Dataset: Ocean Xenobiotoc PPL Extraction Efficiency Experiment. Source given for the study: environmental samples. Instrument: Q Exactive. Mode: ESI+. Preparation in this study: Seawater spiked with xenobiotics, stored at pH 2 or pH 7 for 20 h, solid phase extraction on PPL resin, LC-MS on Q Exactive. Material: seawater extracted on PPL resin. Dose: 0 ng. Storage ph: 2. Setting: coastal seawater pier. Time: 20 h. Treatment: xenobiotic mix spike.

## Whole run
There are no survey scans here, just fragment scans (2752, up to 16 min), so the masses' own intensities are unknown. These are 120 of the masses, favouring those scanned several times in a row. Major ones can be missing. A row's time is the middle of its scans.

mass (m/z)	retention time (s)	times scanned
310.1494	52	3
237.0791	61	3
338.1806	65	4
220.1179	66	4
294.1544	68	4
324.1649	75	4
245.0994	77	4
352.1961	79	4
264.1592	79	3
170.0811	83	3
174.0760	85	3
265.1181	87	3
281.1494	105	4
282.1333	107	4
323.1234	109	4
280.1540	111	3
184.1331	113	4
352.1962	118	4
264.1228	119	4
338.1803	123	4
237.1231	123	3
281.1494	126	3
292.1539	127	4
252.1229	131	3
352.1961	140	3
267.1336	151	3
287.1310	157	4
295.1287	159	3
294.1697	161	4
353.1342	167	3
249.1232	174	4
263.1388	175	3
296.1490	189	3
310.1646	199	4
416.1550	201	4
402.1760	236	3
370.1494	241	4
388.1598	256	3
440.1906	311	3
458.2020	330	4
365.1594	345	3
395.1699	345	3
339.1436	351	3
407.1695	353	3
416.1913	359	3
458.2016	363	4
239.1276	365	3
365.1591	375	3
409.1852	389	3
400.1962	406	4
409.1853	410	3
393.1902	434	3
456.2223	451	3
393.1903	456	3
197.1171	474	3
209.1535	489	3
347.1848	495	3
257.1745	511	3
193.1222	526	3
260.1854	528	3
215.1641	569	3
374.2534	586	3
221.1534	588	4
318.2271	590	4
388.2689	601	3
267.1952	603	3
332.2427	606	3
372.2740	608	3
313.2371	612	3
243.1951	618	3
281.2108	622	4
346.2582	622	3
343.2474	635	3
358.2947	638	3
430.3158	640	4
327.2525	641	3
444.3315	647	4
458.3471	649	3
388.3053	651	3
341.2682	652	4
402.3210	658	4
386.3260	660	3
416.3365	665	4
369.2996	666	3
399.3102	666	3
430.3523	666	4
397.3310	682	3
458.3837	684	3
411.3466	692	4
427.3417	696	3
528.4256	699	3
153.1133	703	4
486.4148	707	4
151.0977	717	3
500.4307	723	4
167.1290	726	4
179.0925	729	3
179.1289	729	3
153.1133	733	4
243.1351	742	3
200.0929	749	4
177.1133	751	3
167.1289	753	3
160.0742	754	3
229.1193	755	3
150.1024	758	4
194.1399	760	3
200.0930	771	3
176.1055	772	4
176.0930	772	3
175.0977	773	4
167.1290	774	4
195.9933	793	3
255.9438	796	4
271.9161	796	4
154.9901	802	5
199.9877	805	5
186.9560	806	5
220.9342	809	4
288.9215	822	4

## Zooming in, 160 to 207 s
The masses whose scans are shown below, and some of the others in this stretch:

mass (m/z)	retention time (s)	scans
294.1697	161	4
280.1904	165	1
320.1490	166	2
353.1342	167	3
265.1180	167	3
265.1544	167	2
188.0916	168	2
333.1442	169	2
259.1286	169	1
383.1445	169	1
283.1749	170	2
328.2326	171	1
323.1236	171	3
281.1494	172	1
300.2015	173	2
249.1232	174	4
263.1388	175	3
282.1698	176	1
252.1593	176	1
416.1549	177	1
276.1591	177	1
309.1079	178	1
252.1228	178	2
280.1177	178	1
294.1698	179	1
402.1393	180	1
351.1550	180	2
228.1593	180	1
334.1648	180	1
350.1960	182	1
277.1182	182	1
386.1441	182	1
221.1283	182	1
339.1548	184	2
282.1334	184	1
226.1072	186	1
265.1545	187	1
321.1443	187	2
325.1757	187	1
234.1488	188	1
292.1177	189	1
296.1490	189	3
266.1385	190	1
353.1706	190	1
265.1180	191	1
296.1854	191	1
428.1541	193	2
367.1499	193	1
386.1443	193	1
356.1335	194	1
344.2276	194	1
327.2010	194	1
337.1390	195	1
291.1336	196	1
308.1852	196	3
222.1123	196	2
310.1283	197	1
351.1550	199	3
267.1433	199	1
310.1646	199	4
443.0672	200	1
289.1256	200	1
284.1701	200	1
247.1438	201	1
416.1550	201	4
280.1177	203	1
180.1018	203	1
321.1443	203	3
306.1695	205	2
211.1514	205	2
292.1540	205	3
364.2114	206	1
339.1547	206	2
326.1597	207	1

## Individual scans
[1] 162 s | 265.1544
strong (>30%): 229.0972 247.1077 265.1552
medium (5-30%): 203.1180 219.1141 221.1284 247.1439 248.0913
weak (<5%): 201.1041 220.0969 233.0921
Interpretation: The ion is C14H21N2O3+. A better scan would help confirm this.

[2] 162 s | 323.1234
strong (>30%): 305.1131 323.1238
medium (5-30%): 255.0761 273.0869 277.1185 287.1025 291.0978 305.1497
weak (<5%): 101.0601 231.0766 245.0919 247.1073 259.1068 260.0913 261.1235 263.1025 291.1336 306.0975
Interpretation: Ion C15H19N2O6+, likely [M+H]+ of C15H18N2O6; structure open. Estimated probability 0.89.
Fragment ions:
  101.0601 C5H9O2+
  231.0766 C12H11N2O3+ (loss of C3H8O3)
  245.0919 C13H13N2O3+ (loss of C2H6O3)
  261.1235 C14H17N2O3+ (loss of CH2O3)
  263.1025 C13H15N2O4+ (loss of C2H4O2)
  273.0869 C14H13N2O4+
  277.1185 C14H17N2O4+ (loss of CH2O2)
  287.1025 C15H15N2O4+ (loss of 2 H2O)
  291.0978 C14H15N2O5+ (loss of CH4O)
  305.1131 C15H17N2O5+ (loss of H2O)
  306.0975 C15H16NO6+ (loss of NH3)
  323.1238 precursor

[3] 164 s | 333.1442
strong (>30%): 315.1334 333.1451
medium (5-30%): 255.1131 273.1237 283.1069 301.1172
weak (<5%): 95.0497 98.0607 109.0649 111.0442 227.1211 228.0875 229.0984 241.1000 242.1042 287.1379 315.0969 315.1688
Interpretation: Ion C17H21N2O5+, likely [M+H]+ of C17H20N2O5; structure open.

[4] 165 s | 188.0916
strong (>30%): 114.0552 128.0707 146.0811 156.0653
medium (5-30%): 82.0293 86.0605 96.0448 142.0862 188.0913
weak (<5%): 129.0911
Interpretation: Ion C8H14NO4+, likely [M+H]+ of C8H13NO4; structure open. Estimated probability 0.89.
Candidates for C8H13NO4 [M+H]+, with the chance of each:
  methyl (2S,4R)-1-acetyl-4-hydroxypyrrolidine-2-carboxylate, COC(=O)C1CC(O)CN1C(C)=O (0.09)
  methyl (Z)-2-acetamido-4-methoxybut-2-enoate, COCC=C(NC(C)=O)C(=O)OC (0.06)
  other (0.85)
Fragment ions:
  82.0293 C4H4NO+
  86.0605 C4H8NO+
  96.0448 C5H6NO+ (loss of C3H8O3)
  114.0552 C5H8NO2+ (loss of C3H6O2)
  128.0707 C6H10NO2+ (loss of C2H4O2)
  129.0911 C7H13O2+ (loss of CHNO2)
  142.0862 C7H12NO2+ (loss of CH2O2)
  146.0811 C6H12NO3+ (loss of C2H2O)
  156.0653 C7H10NO3+ (loss of CH4O)
  188.0913 precursor

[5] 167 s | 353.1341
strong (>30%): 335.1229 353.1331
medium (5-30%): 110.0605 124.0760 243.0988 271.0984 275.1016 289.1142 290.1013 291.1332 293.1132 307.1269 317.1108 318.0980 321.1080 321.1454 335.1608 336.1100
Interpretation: Mass differences fit NH3 to 336.1100, CH4O to 321.1080, H2O + NH3 to 318.0980, C2H4O2 to 293.1132. By mass alone: 124.0760 C7H10NO+, 110.0605 C6H8NO+.

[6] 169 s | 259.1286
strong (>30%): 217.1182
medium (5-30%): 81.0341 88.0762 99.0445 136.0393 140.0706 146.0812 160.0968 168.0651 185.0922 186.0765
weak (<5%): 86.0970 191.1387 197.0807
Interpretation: Ion C11H19N2O5+, likely [M+H]+ of C11H18N2O5; structure open. Estimated probability 0.88.
Fragment ions:
  81.0341 C5H5O+
  86.0970 C5H12N+
  88.0762 C4H10NO+
  99.0445 C5H7O2+
  136.0393 C7H6NO2+
  140.0706 C7H10NO2+
  146.0812 C6H12NO3+
  160.0968 C7H14NO3+ (loss of C4H5NO2)
  168.0651 C8H10NO3+ (loss of C3H9NO2)
  185.0922 C8H13N2O3+ (loss of C3H6O2)
  186.0765 C8H12NO4+ (loss of C3H7NO)
  197.0807 C10H13O4+ (loss of CH6N2O)
  217.1182 C9H17N2O4+ (loss of C2H2O)

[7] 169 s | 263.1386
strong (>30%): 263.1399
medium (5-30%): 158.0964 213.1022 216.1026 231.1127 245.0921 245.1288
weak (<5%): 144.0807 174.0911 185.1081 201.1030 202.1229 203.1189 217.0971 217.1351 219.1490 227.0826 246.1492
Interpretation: Ion C14H19N2O3+, likely [M+H]+ of C14H18N2O3; structure open. Estimated probability 0.88.
Fragment ions:
  144.0807 C10H10N+
  158.0964 C11H12N+
  174.0911 C11H12NO+ (loss of C3H7NO2)
  185.1081 C12H13N2+ (loss of C2H6O3)
  201.1030 C12H13N2O+ (loss of C2H6O2)
  202.1229 C13H16NO+ (loss of CH3NO2)
  203.1189 C12H15N2O+ (loss of C2H4O2)
  213.1022 C13H13N2O+
  216.1026 C13H14NO2+ (loss of CH5NO)
  217.0971 C12H13N2O2+ (loss of C2H6O)
  217.1351 C13H17N2O+ (loss of CH2O2)
  219.1490 C13H19N2O+ (loss of CO2)
  231.1127 C13H15N2O2+ (loss of CH4O)
  245.1288 C14H17N2O2+ (loss of H2O)
  263.1399 precursor

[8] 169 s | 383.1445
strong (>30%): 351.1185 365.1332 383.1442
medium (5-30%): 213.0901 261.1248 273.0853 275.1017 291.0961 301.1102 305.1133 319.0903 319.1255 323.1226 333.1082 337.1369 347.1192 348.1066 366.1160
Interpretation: Ion formula probably C17H23N2O8+. The call may need more than this one scan.

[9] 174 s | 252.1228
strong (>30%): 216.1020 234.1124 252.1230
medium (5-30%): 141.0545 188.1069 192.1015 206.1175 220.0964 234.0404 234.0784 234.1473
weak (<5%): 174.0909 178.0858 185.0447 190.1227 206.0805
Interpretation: Ion C13H18NO4+, likely [M+H]+ of C13H17NO4; structure open. Estimated probability 0.88.
Fragment ions:
  141.0545 C7H9O3+
  174.0909 C11H12NO+ (loss of C2H6O3)
  178.0858 C10H12NO2+ (loss of C3H6O2)
  188.1069 C12H14NO+ (loss of CH2O2 + H2O)
  190.1227 C12H16NO+ (loss of CH2O3)
  192.1015 C11H14NO2+ (loss of C2H4O2)
  206.1175 C12H16NO2+ (loss of CH2O2)
  216.1020 C13H14NO2+ (loss of 2 H2O)
  234.1124 C13H16NO3+ (loss of H2O)
  252.1230 precursor

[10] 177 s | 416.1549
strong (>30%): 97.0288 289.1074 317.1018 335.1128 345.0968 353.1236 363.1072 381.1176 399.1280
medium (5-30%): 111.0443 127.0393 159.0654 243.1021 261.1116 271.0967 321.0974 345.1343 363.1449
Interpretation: Ion C18H26NO10+, likely [M+NH4]+ of C18H22O10; structure open. Estimated probability 0.95.
Fragment ions:
  97.0288 C5H5O2+
  111.0443 C6H7O2+
  127.0393 C6H7O3+
  159.0654 C7H11O4+
  243.1021 C15H15O3+
  271.0967 C16H15O4+
  289.1074 C16H17O5+
  321.0974 C16H17O7+
  335.1128 C17H19O7+
  353.1236 C17H21O8+ (loss of CH5NO2)

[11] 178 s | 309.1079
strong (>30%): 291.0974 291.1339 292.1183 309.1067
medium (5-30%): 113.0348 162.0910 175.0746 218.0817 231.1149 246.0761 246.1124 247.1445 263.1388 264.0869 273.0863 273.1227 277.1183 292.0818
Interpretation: Ion formula probably C14H17N2O6+.

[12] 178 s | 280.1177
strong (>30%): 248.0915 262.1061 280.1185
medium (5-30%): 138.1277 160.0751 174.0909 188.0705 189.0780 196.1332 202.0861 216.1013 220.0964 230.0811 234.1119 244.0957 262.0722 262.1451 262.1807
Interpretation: The ion is C14H18NO5+. A better scan would help confirm this. Estimated probability 0.98.
Fragment ions:
  160.0751 C10H10NO+
  174.0909 C11H12NO+
  188.0705 C11H10NO2+ (loss of C3H8O3)
  196.1332 C11H18NO2+ (loss of C3O3)
  202.0861 C12H12NO2+ (loss of C2H6O3)
  230.0811 C13H12NO3+
  248.0915 C13H14NO4+ (loss of CH4O)
  280.1185 precursor

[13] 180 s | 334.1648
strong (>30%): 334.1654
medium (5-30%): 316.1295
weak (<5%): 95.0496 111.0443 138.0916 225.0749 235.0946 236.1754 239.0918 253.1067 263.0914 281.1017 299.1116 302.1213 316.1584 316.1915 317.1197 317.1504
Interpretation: By mass alone: 138.0916 C8H12NO+, 111.0443 C6H7O2+, 95.0496 C6H7O+.

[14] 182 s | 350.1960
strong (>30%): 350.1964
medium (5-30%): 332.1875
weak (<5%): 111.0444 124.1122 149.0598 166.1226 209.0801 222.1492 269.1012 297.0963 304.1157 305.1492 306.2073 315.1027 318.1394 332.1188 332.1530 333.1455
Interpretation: Ion formula probably C19H28NO5+. Estimated probability 0.85.
Fragment ions:
  111.0444 C6H7O2+
  124.1122 C8H14N+
  149.0598 C9H9O2+
  166.1226 C10H16NO+
  222.1492 C13H20NO2+
  306.2073 C18H28NO3+ (loss of CO2)
  332.1875 C19H26NO4+ (loss of H2O)
  350.1964 precursor

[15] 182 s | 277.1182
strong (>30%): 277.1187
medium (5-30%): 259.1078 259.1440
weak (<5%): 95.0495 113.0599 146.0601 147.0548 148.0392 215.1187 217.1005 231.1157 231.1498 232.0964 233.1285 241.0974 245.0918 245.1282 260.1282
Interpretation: The ion is C14H17N2O4+.

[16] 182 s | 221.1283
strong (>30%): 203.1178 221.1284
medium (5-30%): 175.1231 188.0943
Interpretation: Ion C12H17N2O2+, likely [M+H]+ of C12H16N2O2; structure open. Estimated probability 0.80.
Fragment ions:
  175.1231 C11H15N2+ (loss of CH2O2)
  203.1178 C12H15N2O+ (loss of H2O)
  221.1284 precursor

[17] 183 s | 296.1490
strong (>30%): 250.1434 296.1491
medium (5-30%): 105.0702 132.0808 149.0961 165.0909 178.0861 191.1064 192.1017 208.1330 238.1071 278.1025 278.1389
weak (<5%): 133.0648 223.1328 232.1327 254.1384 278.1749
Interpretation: Ion C15H22NO5+, likely [M+H]+ of C15H21NO5; structure open. Estimated probability 0.90.
Fragment ions:
  105.0702 C8H9+
  132.0808 C9H10N+
  133.0648 C9H9O+
  149.0961 C10H13O+
  165.0909 C10H13O2+
  178.0861 C10H12NO2+
  191.1064 C12H15O2+
  192.1017 C11H14NO2+
  208.1330 C12H18NO2+ (loss of C3H4O3)
  223.1328 C13H19O3+ (loss of C2H3NO2)
  238.1071 C12H16NO4+ (loss of C3H6O)
  278.1389 C15H20NO4+ (loss of H2O)
  296.1491 precursor

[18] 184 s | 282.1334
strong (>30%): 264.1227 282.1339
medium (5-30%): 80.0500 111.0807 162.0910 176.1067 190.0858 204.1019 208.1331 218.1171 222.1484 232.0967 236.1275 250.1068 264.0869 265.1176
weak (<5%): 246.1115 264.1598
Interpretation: Ion C14H20NO5+, likely [M+H]+ of C14H19NO5; structure open.

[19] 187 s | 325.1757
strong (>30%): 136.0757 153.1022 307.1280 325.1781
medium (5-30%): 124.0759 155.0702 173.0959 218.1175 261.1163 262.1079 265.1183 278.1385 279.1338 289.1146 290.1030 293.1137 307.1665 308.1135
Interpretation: Ion formula probably C16H25N2O5+. Estimated probability 0.60.
Fragment ions:
  124.0759 C7H10NO+
  136.0757 C8H10NO+
  153.1022 C8H13N2O+
  155.0702 C8H11O3+
  173.0959 C12H13O+
  218.1175 C13H16NO2+
  262.1079 C14H16NO4+
  265.1183 C13H17N2O4+ (loss of C3H8O)
  278.1385 C15H20NO4+ (loss of CH5NO)
  279.1338 C14H19N2O4+ (loss of C2H6O)
  307.1665 C16H23N2O4+ (loss of H2O)
  325.1781 precursor

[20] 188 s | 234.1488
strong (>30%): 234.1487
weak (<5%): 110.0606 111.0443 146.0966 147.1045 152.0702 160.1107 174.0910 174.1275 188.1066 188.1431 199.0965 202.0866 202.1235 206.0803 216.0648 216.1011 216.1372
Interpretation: The ion is C14H20NO2+. Estimated probability 0.97.
Fragment ions:
  110.0606 C6H8NO+
  111.0443 C6H7O2+
  146.0966 C10H12N+ (loss of C4H8O2)
  147.1045 C10H13N+•
  152.0702 C8H10NO2+ (loss of C6H10)
  174.0910 C11H12NO+ (loss of C3H8O)
  174.1275 C12H16N+ (loss of C2H4O2)
  188.1066 C12H14NO+ (loss of C2H6O)
  188.1431 C13H18N+ (loss of CH2O2)
  202.1235 C13H16NO+ (loss of CH4O)
  234.1487 precursor

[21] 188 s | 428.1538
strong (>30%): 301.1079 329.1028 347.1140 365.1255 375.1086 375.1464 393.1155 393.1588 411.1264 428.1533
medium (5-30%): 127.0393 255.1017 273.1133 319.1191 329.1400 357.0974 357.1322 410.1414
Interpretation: Ion C19H26NO10+, likely [M+NH4]+ of C19H22O10; structure open. Estimated probability 0.88.
Fragment ions:
  127.0393 C6H7O3+
  255.1017 C16H15O3+
  273.1133 C16H17O4+
  301.1079 C17H17O5+
  319.1191 C17H19O6+
  329.1028 C18H17O6+
  347.1140 C18H19O7+
  357.0974 C19H17O7+
  375.1086 C19H19O8+ (loss of 2 H2O + NH3)
  428.1533 precursor

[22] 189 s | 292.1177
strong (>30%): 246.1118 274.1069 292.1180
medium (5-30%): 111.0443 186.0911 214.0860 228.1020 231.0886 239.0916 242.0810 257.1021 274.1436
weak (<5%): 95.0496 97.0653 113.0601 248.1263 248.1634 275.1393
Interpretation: Ion C15H18NO5+, likely [M+H]+ of C15H17NO5; structure open.

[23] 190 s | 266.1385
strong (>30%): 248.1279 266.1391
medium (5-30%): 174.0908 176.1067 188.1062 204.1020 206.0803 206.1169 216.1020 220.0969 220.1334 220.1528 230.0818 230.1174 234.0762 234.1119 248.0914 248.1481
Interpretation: Likely calcium adduct ion: CaC11H25NO2Na+. Estimated probability 0.53.

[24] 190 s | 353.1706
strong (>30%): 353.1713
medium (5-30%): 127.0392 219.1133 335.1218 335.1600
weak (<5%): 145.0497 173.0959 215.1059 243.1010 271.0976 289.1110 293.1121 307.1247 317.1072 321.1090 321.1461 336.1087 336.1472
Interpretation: Ion formula probably C17H25N2O6+. A better scan would help confirm this. Estimated probability 0.73.
Fragment ions:
  127.0392 C6H7O3+
  145.0497 C6H9O4+
  173.0959 C12H13O+
  219.1133 C12H15N2O2+
  271.0976 C16H15O4+
  321.1461 C16H21N2O5+ (loss of CH4O)
  353.1713 precursor

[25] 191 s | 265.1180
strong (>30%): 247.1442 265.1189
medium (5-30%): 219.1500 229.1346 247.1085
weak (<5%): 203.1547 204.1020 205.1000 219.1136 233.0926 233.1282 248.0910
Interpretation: The ion is C13H17N2O4+.

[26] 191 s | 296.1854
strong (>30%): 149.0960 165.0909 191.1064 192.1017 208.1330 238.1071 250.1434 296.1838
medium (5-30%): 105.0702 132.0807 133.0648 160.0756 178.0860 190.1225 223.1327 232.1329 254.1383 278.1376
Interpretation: The ion is C16H26NO4+. Estimated probability 1.00.
Fragment ions:
  105.0702 C8H9+
  132.0807 C9H10N+
  133.0648 C9H9O+
  149.0960 C10H13O+
  160.0756 C10H10NO+
  165.0909 C10H13O2+
  178.0860 C10H12NO2+
  190.1225 C12H16NO+
  191.1064 C12H15O2+
  192.1017 C11H14NO2+
  208.1330 C12H18NO2+ (loss of C4H8O2)
  223.1327 C13H19O3+ (loss of C3H7NO)
  232.1329 C14H18NO2+
  238.1071 C12H16NO4+ (loss of C4H10)
  296.1838 precursor

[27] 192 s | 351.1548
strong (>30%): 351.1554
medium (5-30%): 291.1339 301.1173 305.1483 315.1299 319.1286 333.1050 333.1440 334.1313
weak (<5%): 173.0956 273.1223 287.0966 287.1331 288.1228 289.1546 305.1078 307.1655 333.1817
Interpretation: Ion formula probably C17H23N2O6+.

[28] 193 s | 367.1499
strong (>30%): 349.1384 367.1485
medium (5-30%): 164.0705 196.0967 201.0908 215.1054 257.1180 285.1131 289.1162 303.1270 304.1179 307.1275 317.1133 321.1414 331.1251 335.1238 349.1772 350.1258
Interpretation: Mass differences fit NH3 to 350.1258, CH4O to 335.1238, C8H13NO5 to 164.0705.

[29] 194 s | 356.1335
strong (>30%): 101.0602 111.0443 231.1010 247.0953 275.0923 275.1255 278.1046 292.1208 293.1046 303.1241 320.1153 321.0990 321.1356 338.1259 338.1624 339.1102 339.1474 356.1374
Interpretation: The ion is C16H22NO8+. A better scan would help confirm this.

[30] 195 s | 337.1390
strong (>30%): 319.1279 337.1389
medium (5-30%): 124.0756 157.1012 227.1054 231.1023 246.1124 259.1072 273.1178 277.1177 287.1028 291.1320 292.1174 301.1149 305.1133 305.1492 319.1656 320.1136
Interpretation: The ion is C16H21N2O6+.

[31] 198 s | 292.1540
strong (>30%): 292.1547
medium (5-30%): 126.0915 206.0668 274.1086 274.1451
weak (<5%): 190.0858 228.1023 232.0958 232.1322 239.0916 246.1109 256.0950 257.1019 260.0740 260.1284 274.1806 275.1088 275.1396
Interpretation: Ion C16H22NO4+, likely [M+H]+ of C16H21NO4; structure open.

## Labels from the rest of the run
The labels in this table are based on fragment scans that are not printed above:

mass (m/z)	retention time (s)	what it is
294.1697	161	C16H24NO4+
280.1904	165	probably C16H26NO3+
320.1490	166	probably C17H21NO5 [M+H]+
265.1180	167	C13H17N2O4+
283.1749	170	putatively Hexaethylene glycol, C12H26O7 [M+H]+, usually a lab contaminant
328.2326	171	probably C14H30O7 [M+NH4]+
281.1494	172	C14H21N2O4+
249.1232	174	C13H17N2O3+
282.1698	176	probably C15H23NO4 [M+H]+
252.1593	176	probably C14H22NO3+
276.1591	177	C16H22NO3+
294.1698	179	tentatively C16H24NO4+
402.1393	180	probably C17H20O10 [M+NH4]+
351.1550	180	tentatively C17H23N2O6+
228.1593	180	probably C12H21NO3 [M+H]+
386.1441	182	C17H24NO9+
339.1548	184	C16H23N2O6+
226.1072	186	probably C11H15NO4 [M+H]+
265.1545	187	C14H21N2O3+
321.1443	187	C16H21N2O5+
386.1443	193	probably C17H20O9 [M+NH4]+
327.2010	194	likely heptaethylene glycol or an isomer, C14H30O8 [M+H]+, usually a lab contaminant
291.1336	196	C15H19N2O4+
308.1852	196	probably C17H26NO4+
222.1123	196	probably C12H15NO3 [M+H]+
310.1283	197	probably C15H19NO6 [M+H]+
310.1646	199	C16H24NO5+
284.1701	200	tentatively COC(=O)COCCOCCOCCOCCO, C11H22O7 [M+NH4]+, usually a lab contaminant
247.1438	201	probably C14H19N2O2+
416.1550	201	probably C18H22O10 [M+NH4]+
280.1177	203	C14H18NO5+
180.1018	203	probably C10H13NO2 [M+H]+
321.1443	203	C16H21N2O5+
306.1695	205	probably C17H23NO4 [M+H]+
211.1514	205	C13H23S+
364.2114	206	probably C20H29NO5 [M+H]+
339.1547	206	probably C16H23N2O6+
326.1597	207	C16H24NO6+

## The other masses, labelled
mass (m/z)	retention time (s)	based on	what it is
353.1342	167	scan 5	unlabelled
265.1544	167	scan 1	probably C14H21N2O3+
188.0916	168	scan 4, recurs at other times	probably C8H13NO4 [M+H]+ (perhaps background, or a peak's tail)
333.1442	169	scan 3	probably C17H20N2O5 [M+H]+
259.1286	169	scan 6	probably C11H18N2O5 [M+H]+
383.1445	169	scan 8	tentatively C17H23N2O8+
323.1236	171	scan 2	probably C15H18N2O6 [M+H]+
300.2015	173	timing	probably [M+NH4]+ of the molecule that gives 283.1749 (putatively Hexaethylene glycol), usually a lab contaminant
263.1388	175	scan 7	probably C14H18N2O3 [M+H]+
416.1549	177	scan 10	probably C18H22O10 [M+NH4]+
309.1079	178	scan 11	tentatively C14H17N2O6+
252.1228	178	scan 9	probably C13H17NO4 [M+H]+
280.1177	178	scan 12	probably C14H18NO5+
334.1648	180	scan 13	unlabelled
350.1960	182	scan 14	tentatively C19H28NO5+
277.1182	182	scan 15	probably C14H17N2O4+
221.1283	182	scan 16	probably C12H16N2O2 [M+H]+
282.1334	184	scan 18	probably C14H19NO5 [M+H]+
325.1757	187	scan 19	tentatively C16H25N2O5+
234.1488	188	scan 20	C14H20NO2+
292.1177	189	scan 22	probably C15H17NO5 [M+H]+
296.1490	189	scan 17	probably C15H21NO5 [M+H]+
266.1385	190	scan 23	probably a calcium adduct ion
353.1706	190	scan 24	tentatively C17H25N2O6+
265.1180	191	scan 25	probably C13H17N2O4+
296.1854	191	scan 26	C16H26NO4+
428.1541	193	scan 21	probably C19H22O10 [M+NH4]+
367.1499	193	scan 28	unlabelled
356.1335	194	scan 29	probably C16H22NO8+
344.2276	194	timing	probably [M+NH4]+ of the molecule that gives 327.2010 (likely heptaethylene glycol or an isomer), usually a lab contaminant
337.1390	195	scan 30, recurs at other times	probably C16H21N2O6+ (perhaps background, or a peak's tail)
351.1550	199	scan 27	tentatively C17H23N2O6+
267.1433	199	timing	probably [M+H]+ of the molecule that gives 284.1701 (tentatively COC(=O)COCCOCCOCCOCCO), usually a lab contaminant
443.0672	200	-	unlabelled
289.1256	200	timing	probably [M+Na]+ of the molecule that gives 284.1701 (tentatively COC(=O)COCCOCCOCCOCCO), usually a lab contaminant
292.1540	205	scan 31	probably C16H21NO4 [M+H]+

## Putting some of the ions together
- At 170 s, 2 masses probably come from one molecule, putatively Hexaethylene glycol (C12H26O7), usually a lab contaminant: 283.1749 [M+H]+ and 300.2015 [M+NH4]+.
- At 194 s, 2 masses probably come from one molecule, likely heptaethylene glycol or an isomer (C14H30O8), usually a lab contaminant: 327.2010 [M+H]+ and 344.2276 [M+NH4]+.
- At 200 s, 3 masses probably come from one molecule, tentatively COC(=O)COCCOCCOCCOCCO (C11H22O7), usually a lab contaminant: 284.1701 [M+NH4]+, 267.1433 [M+H]+ and 289.1256 [M+Na]+.